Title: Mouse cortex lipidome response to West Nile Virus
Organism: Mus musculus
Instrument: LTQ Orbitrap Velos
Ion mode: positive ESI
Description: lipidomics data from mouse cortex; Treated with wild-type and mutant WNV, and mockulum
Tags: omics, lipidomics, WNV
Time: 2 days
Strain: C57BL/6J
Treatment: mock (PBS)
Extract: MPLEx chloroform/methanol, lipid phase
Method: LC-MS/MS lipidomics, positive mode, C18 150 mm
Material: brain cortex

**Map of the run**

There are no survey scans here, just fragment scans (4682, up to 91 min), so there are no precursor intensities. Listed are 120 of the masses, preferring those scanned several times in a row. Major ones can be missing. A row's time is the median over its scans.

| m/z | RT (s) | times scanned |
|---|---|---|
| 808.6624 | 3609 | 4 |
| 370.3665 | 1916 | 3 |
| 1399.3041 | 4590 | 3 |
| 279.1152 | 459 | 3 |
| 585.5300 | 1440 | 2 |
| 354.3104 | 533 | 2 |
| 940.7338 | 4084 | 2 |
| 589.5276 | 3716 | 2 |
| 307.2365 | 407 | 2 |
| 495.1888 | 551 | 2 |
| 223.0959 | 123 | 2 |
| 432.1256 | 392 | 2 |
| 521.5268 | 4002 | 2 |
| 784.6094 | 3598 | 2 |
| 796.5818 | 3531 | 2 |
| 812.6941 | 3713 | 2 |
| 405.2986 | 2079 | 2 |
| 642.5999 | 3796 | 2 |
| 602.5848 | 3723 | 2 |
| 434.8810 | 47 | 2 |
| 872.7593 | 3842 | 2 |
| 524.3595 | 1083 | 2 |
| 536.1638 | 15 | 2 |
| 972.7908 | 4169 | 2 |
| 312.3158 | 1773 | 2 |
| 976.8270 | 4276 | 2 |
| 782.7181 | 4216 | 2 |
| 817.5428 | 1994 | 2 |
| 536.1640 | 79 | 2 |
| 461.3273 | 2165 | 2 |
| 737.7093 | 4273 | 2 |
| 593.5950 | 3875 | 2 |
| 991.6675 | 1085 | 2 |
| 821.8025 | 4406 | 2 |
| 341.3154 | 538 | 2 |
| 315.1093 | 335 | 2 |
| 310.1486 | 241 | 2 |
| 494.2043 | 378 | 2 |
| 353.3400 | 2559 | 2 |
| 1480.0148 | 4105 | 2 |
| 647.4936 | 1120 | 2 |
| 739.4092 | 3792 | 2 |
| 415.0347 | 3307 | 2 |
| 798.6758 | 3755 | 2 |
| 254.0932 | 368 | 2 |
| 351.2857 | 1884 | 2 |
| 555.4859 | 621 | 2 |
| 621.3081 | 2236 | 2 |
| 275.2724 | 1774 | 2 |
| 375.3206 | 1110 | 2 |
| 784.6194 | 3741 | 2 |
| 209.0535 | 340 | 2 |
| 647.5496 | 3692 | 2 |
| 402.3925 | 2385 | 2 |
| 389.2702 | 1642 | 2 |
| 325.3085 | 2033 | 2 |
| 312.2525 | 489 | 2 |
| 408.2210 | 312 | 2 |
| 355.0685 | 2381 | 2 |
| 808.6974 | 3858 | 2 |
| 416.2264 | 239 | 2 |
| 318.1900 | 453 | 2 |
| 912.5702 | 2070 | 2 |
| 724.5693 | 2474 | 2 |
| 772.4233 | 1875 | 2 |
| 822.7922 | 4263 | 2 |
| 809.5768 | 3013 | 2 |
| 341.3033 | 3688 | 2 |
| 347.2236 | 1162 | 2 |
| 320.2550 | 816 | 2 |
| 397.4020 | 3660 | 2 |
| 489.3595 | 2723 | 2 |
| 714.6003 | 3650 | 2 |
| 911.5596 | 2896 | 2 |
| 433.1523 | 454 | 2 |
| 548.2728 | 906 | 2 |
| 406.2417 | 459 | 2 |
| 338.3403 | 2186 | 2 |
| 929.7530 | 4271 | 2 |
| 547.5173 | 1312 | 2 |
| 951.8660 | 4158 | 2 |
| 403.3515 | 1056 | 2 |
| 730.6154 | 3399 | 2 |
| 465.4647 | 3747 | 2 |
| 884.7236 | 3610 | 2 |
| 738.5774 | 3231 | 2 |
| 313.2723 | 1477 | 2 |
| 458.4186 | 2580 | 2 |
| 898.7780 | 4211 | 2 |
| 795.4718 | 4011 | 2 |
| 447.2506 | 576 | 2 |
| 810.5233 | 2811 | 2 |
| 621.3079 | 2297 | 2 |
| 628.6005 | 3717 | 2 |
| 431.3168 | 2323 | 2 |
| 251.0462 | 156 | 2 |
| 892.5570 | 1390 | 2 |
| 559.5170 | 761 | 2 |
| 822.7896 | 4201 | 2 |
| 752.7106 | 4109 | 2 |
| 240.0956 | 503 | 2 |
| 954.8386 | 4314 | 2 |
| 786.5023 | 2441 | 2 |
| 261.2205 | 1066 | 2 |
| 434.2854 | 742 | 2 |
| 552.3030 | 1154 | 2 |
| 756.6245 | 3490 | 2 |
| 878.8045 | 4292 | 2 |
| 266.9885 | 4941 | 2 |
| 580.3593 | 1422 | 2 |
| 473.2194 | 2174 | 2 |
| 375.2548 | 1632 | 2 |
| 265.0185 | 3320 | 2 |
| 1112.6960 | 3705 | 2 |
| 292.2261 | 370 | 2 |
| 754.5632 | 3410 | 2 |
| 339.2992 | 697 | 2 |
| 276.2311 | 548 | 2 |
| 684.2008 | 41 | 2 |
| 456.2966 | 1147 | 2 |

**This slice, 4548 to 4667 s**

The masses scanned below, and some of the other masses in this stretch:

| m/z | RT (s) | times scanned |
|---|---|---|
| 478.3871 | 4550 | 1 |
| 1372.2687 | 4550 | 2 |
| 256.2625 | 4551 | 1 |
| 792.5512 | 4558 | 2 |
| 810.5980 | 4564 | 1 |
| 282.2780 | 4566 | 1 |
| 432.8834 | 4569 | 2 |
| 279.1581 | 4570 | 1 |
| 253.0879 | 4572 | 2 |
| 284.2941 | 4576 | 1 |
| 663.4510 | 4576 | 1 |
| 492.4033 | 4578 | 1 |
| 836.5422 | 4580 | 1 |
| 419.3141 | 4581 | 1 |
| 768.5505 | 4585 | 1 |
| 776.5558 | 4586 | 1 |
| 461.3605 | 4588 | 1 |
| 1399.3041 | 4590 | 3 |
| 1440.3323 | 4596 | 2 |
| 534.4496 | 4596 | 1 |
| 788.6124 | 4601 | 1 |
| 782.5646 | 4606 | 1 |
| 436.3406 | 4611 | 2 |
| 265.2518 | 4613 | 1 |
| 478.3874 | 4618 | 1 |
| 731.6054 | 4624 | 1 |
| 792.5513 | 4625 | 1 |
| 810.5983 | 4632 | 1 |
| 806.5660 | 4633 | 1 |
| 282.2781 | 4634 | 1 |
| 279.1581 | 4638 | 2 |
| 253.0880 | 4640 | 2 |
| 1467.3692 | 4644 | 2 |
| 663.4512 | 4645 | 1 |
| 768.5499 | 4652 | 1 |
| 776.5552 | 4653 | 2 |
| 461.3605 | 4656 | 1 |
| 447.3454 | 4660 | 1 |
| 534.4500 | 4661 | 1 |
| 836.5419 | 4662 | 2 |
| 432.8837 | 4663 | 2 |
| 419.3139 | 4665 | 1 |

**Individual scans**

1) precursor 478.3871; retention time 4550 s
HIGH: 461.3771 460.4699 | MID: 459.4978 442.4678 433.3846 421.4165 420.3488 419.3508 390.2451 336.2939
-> Best ion formula, uncertain: C29H52NO4+.

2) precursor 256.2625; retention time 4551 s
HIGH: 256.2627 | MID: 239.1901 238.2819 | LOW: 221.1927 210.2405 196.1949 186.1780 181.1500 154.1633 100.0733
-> Best ion formula, uncertain: C16H34NO+. This scan alone may not settle the call.

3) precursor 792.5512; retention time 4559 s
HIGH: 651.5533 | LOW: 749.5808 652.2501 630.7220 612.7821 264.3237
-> Best ion formula, uncertain: C45H79NO8P+.

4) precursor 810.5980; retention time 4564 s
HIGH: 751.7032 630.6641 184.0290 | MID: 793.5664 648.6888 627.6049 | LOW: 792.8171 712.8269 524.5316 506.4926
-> Best ion formula, uncertain: C46H85NO8P+. Some main peaks are unassigned, so the spectrum may be mixed.

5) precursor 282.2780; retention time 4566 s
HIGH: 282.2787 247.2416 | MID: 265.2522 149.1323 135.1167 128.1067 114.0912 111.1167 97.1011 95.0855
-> A weak lead: FA 18:1 amide, C18H35NO, [M+H]+.
Assigned peaks:
95.0855 C7H11+
97.1011 C7H13+
111.1167 C8H15+
114.0912 C6H12NO+
128.1067 C7H14NO+
135.1167 C10H15+
149.1323 C11H17+
247.2416 C18H31+ (loss of H2O + NH3)
265.2522 C18H33O+ (loss of NH3)
282.2787 C18H36NO+ (precursor)

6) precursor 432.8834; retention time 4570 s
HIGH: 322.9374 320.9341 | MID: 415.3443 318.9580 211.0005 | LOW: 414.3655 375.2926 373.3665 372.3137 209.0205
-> Likely inorganic or metal-containing ion.

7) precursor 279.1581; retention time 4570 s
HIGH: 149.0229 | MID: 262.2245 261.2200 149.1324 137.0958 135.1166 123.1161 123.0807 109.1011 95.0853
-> Ion C16H23O4+, likely [M+H]+ of C16H22O4; structure open. Class: Benzene and substituted derivatives.
Assigned peaks:
95.0853 C7H11+
109.1011 C8H13+
123.0807 C8H11O+
123.1161 C9H15+
135.1166 C10H15+
137.0958 C9H13O+
149.0229 C8H5O3+
149.1324 C11H17+
Ranked candidates for C16H22O4 [M+H]+:
Dibutyl phthalate, CCCCOC(=O)c1ccccc1C(=O)OCCCC, p=0.10
Octyl hydrogen phthalate, CCCCCCCCOC(=O)c1ccccc1C(=O)O, p=0.03
Diisobutyl phthalate, CC(C)COC(=O)c1ccccc1C(=O)OCC(C)C, p=0.03
not listed, p=0.84

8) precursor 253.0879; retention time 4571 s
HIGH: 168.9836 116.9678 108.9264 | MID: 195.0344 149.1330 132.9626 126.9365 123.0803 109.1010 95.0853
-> By mass alone: 123.0803 C8H11O+, 109.1010 C8H13+, 95.0853 C7H11+. Formula: undetermined. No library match.

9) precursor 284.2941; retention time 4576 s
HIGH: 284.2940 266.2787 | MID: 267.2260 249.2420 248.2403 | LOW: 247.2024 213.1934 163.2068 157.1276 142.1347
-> Best ion formula, uncertain: C18H38NO+.

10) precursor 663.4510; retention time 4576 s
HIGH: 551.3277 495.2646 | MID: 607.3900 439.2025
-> Likely Tris(2,4-di-tert-butylphenyl)phosphate, CC(C)(C)c1ccc(OP(=O)(Oc2ccc(C(C)(C)C)cc2C(C)(C)C)Oc2ccc(C(C)(C)C)cc2C(C)(C)C)c(C(C)(C)C)c1 (C42H63O4P, [M+H]+). Class: Organic phosphoric acids and derivatives.
Assigned peaks:
439.2025 C26H32O4P+
495.2646 C30H40O4P+
551.3277 C34H48O4P+
607.3900 C38H56O4P+ (loss of C4H8)
Ranked candidates for C42H63O4P [M+H]+:
Tris(2,4-di-tert-butylphenyl)phosphate, CC(C)(C)c1ccc(OP(=O)(Oc2ccc(C(C)(C)C)cc2C(C)(C)C)Oc2ccc(C(C)(C)C)cc2C(C)(C)C)c(C(C)(C)C)c1, p=0.80
tris(3,5-ditert-butylphenyl) phosphate, CC(C)(C)c1cc(OP(=O)(Oc2cc(C(C)(C)C)cc(C(C)(C)C)c2)Oc2cc(C(C)(C)C)cc(C(C)(C)C)c2)cc(C(C)(C)C)c1, p=0.04
not listed, p=0.16

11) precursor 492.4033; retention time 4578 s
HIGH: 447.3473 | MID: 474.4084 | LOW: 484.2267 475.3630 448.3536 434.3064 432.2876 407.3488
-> Mass differences fit C2H7N to 447.3473. Ranked ion formulas (unconfirmed): C30H54NO4+, score 0.73. The first would be C30H53NO4 as [M+H]+. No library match.

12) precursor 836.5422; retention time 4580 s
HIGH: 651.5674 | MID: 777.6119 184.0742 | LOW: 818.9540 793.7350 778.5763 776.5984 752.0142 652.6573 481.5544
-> Best ion formula, uncertain: C46H79NO10P+. Class: Glycerophospholipids. This scan alone may not settle the call.
Assigned peaks:
651.5674 C44H75O3+

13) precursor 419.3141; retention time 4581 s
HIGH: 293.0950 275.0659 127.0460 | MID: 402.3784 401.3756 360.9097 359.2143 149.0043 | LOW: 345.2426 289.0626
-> Best ion formula, uncertain: C26H43O4+. Some main peaks are unassigned, so the spectrum may be mixed.

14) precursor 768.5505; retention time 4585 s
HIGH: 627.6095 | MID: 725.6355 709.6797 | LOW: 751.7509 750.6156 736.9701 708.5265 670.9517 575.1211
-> Best ion formula, uncertain: C43H79NO8P+. Some main peaks are unassigned, so the spectrum may be mixed.

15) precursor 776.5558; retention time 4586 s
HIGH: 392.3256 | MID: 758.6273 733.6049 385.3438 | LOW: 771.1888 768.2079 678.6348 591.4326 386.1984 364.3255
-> Ion formula C45H79NO7P+; adduct and structure open. This scan alone may not settle the call.

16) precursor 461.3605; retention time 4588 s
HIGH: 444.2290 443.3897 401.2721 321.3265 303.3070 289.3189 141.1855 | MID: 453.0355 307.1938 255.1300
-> Best ion formula, uncertain: C29H49O4+. This scan alone may not settle the call.

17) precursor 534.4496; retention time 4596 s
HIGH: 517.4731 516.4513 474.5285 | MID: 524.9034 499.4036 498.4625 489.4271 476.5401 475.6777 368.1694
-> Best ion formula, uncertain: C33H60NO4+. Some main peaks are unassigned, so the spectrum may be mixed.

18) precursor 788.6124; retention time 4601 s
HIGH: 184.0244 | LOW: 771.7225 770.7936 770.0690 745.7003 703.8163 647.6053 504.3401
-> Best ion formula, uncertain: C44H87NO8P+. Class: Glycerophospholipids.
Assigned peaks:
184.0244 C7H6NO5+

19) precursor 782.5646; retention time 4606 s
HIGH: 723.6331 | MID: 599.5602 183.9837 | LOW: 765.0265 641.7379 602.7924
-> Best ion formula, uncertain: C42H82NNaO8P+. This scan alone may not settle the call. Some main peaks are unassigned, so the spectrum may be mixed.

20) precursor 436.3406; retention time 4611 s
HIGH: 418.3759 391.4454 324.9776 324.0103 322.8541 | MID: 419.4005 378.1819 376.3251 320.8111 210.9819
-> Best ion formula, uncertain: C26H46NO4+. Some main peaks are unassigned, so the spectrum may be mixed.

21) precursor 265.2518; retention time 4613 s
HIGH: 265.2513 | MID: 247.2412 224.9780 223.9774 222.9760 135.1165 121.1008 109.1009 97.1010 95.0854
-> Ion formula C18H33O+; adduct and structure open. Class: Fatty Acyls.
Assigned peaks:
95.0854 C7H11+
97.1010 C7H13+
109.1009 C8H13+
121.1008 C9H13+
135.1165 C10H15+
247.2412 C18H31+ (loss of H2O)
265.2513 C18H33O+ (precursor)

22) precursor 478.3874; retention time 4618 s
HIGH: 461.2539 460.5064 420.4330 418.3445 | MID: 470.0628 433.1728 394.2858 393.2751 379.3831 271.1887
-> Best ion formula, uncertain: C29H52NO4+.

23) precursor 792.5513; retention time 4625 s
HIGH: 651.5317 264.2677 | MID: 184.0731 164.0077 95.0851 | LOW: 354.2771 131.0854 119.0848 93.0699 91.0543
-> Ion formula C45H79NO8P+; adduct and structure open.

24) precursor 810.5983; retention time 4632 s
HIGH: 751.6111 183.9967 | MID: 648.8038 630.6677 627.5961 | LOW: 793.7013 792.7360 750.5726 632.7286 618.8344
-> Best ion formula, uncertain: C46H85NO8P+. This scan alone may not settle the call.

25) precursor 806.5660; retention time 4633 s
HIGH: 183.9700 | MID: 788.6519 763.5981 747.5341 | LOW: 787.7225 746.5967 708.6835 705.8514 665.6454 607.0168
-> Best ion formula, uncertain: C46H81NO8P+.

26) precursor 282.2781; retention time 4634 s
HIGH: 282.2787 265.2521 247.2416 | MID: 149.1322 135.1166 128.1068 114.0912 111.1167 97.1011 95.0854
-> A weak lead: FA 18:1 amide, C18H35NO, [M+H]+.
Assigned peaks:
95.0854 C7H11+
97.1011 C7H13+
111.1167 C8H15+
114.0912 C6H12NO+
128.1068 C7H14NO+
135.1166 C10H15+
149.1322 C11H17+
247.2416 C18H31+ (loss of H2O + NH3)
265.2521 C18H33O+ (loss of NH3)
282.2787 C18H36NO+ (precursor)

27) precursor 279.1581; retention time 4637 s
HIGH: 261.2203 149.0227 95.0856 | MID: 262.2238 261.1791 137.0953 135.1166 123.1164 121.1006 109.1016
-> Tentatively Dibutyl phthalate, CCCCOC(=O)c1ccccc1C(=O)OCCCC or a related isomer (C16H22O4, [M+H]+). Class: Benzene and substituted derivatives.
Assigned peaks:
95.0856 C7H11+
109.1016 C8H13+
121.1006 C9H13+
123.1164 C9H15+
135.1166 C10H15+
137.0953 C9H13O+
149.0227 C8H5O3+
Ranked candidates for C16H22O4 [M+H]+:
Dibutyl phthalate, CCCCOC(=O)c1ccccc1C(=O)OCCCC, p=0.10
Diisobutyl phthalate, CC(C)COC(=O)c1ccccc1C(=O)OCC(C)C, p=0.06
Octyl hydrogen phthalate, CCCCCCCCOC(=O)c1ccccc1C(=O)O, p=0.04
not listed, p=0.80

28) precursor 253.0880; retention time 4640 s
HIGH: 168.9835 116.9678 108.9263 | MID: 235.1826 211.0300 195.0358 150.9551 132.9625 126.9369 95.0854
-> By mass alone: 95.0854 C7H11+. Formula: undetermined. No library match.

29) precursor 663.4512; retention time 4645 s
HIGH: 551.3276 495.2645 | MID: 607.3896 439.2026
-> Likely Tris(2,4-di-tert-butylphenyl)phosphate, CC(C)(C)c1ccc(OP(=O)(Oc2ccc(C(C)(C)C)cc2C(C)(C)C)Oc2ccc(C(C)(C)C)cc2C(C)(C)C)c(C(C)(C)C)c1 (C42H63O4P, [M+H]+). Class: Organic phosphoric acids and derivatives.
Assigned peaks:
439.2026 C26H32O4P+
495.2645 C30H40O4P+
551.3276 C34H48O4P+
607.3896 C38H56O4P+ (loss of C4H8)
Ranked candidates for C42H63O4P [M+H]+:
Tris(2,4-di-tert-butylphenyl)phosphate, CC(C)(C)c1ccc(OP(=O)(Oc2ccc(C(C)(C)C)cc2C(C)(C)C)Oc2ccc(C(C)(C)C)cc2C(C)(C)C)c(C(C)(C)C)c1, p=0.80
tris(3,5-ditert-butylphenyl) phosphate, CC(C)(C)c1cc(OP(=O)(Oc2cc(C(C)(C)C)cc(C(C)(C)C)c2)Oc2cc(C(C)(C)C)cc(C(C)(C)C)c2)cc(C(C)(C)C)c1, p=0.04
not listed, p=0.16

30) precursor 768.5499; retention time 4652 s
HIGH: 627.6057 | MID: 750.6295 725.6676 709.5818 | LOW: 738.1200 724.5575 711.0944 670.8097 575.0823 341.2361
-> Best ion formula, uncertain: C43H79NO8P+. This scan alone may not settle the call. Some main peaks are unassigned, so the spectrum may be mixed.

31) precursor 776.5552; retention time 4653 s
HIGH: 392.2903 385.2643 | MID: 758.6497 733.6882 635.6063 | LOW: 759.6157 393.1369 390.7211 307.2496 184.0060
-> Ion C45H79NO7P+, likely [M+H]+ of C45H78NO7P; structure open. Class: Glycerophospholipids.
Assigned peaks:
392.2903 C20H43NO4P+

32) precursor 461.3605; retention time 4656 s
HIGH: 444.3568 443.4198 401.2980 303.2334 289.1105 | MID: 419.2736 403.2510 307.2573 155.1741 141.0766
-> Best ion formula, uncertain: C29H49O4+. This scan alone may not settle the call.

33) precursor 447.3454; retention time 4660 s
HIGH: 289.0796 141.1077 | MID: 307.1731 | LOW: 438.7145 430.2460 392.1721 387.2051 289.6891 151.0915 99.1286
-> Best ion formula, uncertain: C28H47O4+. This scan alone may not settle the call. Some main peaks are unassigned, so the spectrum may be mixed.

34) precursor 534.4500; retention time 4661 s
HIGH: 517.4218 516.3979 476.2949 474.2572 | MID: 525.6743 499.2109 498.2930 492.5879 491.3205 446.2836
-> Best ion formula, uncertain: C33H60NO4+.

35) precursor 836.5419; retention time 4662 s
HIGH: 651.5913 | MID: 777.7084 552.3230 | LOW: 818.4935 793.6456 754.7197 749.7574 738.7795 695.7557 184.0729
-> Best ion formula, uncertain: C46H79NO10P+. This scan alone may not settle the call.

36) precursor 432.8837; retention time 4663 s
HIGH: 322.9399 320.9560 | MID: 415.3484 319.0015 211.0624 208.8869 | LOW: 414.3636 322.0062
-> Likely inorganic or metal-containing ion. This scan alone may not settle the call.

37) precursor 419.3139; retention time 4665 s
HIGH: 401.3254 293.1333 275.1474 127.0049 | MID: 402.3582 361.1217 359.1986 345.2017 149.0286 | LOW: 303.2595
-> Ion formula C26H43O4+; adduct and structure open. This scan alone may not settle the call. Some main peaks are unassigned, so the spectrum may be mixed.

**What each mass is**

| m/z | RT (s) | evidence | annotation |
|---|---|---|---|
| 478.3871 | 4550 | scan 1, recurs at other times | tentatively C29H52NO4+ (perhaps background, or a peak's tail) |
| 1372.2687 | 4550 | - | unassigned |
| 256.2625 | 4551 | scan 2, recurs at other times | tentatively C16H34NO+ (perhaps background, or a peak's tail) |
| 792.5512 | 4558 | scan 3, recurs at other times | tentatively C45H79NO8P+ (perhaps background, or a peak's tail) |
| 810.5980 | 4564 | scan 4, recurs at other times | tentatively C46H85NO8P+ (the spectrum may be mixed) (perhaps background, or a peak's tail) |
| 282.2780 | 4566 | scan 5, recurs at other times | tentatively FA 18:1 amide, C18H35NO [M+H]+, usually a lab contaminant (perhaps background, or a peak's tail) |
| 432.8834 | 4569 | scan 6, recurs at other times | probably an inorganic or metal-containing ion (perhaps background, or a peak's tail) |
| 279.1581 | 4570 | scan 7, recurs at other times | probably C16H22O4 [M+H]+ (perhaps background, or a peak's tail) |
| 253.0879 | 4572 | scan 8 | unassigned |
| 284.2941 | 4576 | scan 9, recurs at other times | tentatively C18H38NO+ (perhaps background, or a peak's tail) |
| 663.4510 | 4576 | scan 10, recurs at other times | likely Tris(2,4-di-tert-butylphenyl)phosphate, C42H63O4P [M+H]+, usually a lab contaminant (perhaps background, or a peak's tail) |
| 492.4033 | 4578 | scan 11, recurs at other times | unassigned (perhaps background, or a peak's tail) |
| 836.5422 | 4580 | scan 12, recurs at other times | tentatively C46H79NO10P+ (perhaps background, or a peak's tail) |
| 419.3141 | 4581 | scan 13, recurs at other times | tentatively C26H43O4+ (the spectrum may be mixed) (perhaps background, or a peak's tail) |
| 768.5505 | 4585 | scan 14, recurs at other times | tentatively C43H79NO8P+ (the spectrum may be mixed) (perhaps background, or a peak's tail) |
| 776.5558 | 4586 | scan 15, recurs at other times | probably C45H79NO7P+ (perhaps background, or a peak's tail) |
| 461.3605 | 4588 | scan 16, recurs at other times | tentatively C29H49O4+ (perhaps background, or a peak's tail) |
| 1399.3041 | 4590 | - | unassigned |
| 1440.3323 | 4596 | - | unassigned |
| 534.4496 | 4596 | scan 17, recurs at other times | tentatively C33H60NO4+ (the spectrum may be mixed) (perhaps background, or a peak's tail) |
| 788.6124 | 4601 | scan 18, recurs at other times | tentatively C44H87NO8P+ (perhaps background, or a peak's tail) |
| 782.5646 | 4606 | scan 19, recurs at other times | tentatively C42H82NNaO8P+ (the spectrum may be mixed) (perhaps background, or a peak's tail) |
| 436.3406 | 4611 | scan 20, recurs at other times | tentatively C26H46NO4+ (the spectrum may be mixed) (perhaps background, or a peak's tail) |
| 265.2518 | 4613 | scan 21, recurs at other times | C18H33O+ (perhaps background, or a peak's tail) |
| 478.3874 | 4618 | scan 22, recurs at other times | tentatively C29H52NO4+ (perhaps background, or a peak's tail) |
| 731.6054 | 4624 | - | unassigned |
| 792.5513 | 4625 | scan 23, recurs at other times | probably C45H79NO8P+ (perhaps background, or a peak's tail) |
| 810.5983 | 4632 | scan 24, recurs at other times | tentatively C46H85NO8P+ (perhaps background, or a peak's tail) |
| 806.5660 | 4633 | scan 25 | tentatively C46H81NO8P+ |
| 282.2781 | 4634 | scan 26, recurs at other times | tentatively FA 18:1 amide, C18H35NO [M+H]+, usually a lab contaminant (perhaps background, or a peak's tail) |
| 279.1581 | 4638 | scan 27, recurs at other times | tentatively Dibutyl phthalate or an isomer, C16H22O4 [M+H]+, usually a lab contaminant (perhaps background, or a peak's tail) |
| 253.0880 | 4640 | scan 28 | unassigned |
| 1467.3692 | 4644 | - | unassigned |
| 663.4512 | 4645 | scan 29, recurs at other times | likely Tris(2,4-di-tert-butylphenyl)phosphate, C42H63O4P [M+H]+, usually a lab contaminant (perhaps background, or a peak's tail) |
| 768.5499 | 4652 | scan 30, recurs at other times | tentatively C43H79NO8P+ (the spectrum may be mixed) (perhaps background, or a peak's tail) |
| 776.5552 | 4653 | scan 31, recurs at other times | probably C45H78NO7P [M+H]+ (perhaps background, or a peak's tail) |
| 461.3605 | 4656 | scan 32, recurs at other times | tentatively C29H49O4+ (perhaps background, or a peak's tail) |
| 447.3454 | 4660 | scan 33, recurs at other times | tentatively C28H47O4+ (the spectrum may be mixed) (perhaps background, or a peak's tail) |
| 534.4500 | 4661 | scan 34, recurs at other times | tentatively C33H60NO4+ (perhaps background, or a peak's tail) |
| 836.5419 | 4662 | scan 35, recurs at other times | tentatively C46H79NO10P+ (perhaps background, or a peak's tail) |
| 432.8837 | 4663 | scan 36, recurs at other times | probably an inorganic or metal-containing ion (perhaps background, or a peak's tail) |
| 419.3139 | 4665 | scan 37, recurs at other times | probably C26H43O4+ (the spectrum may be mixed) (perhaps background, or a peak's tail) |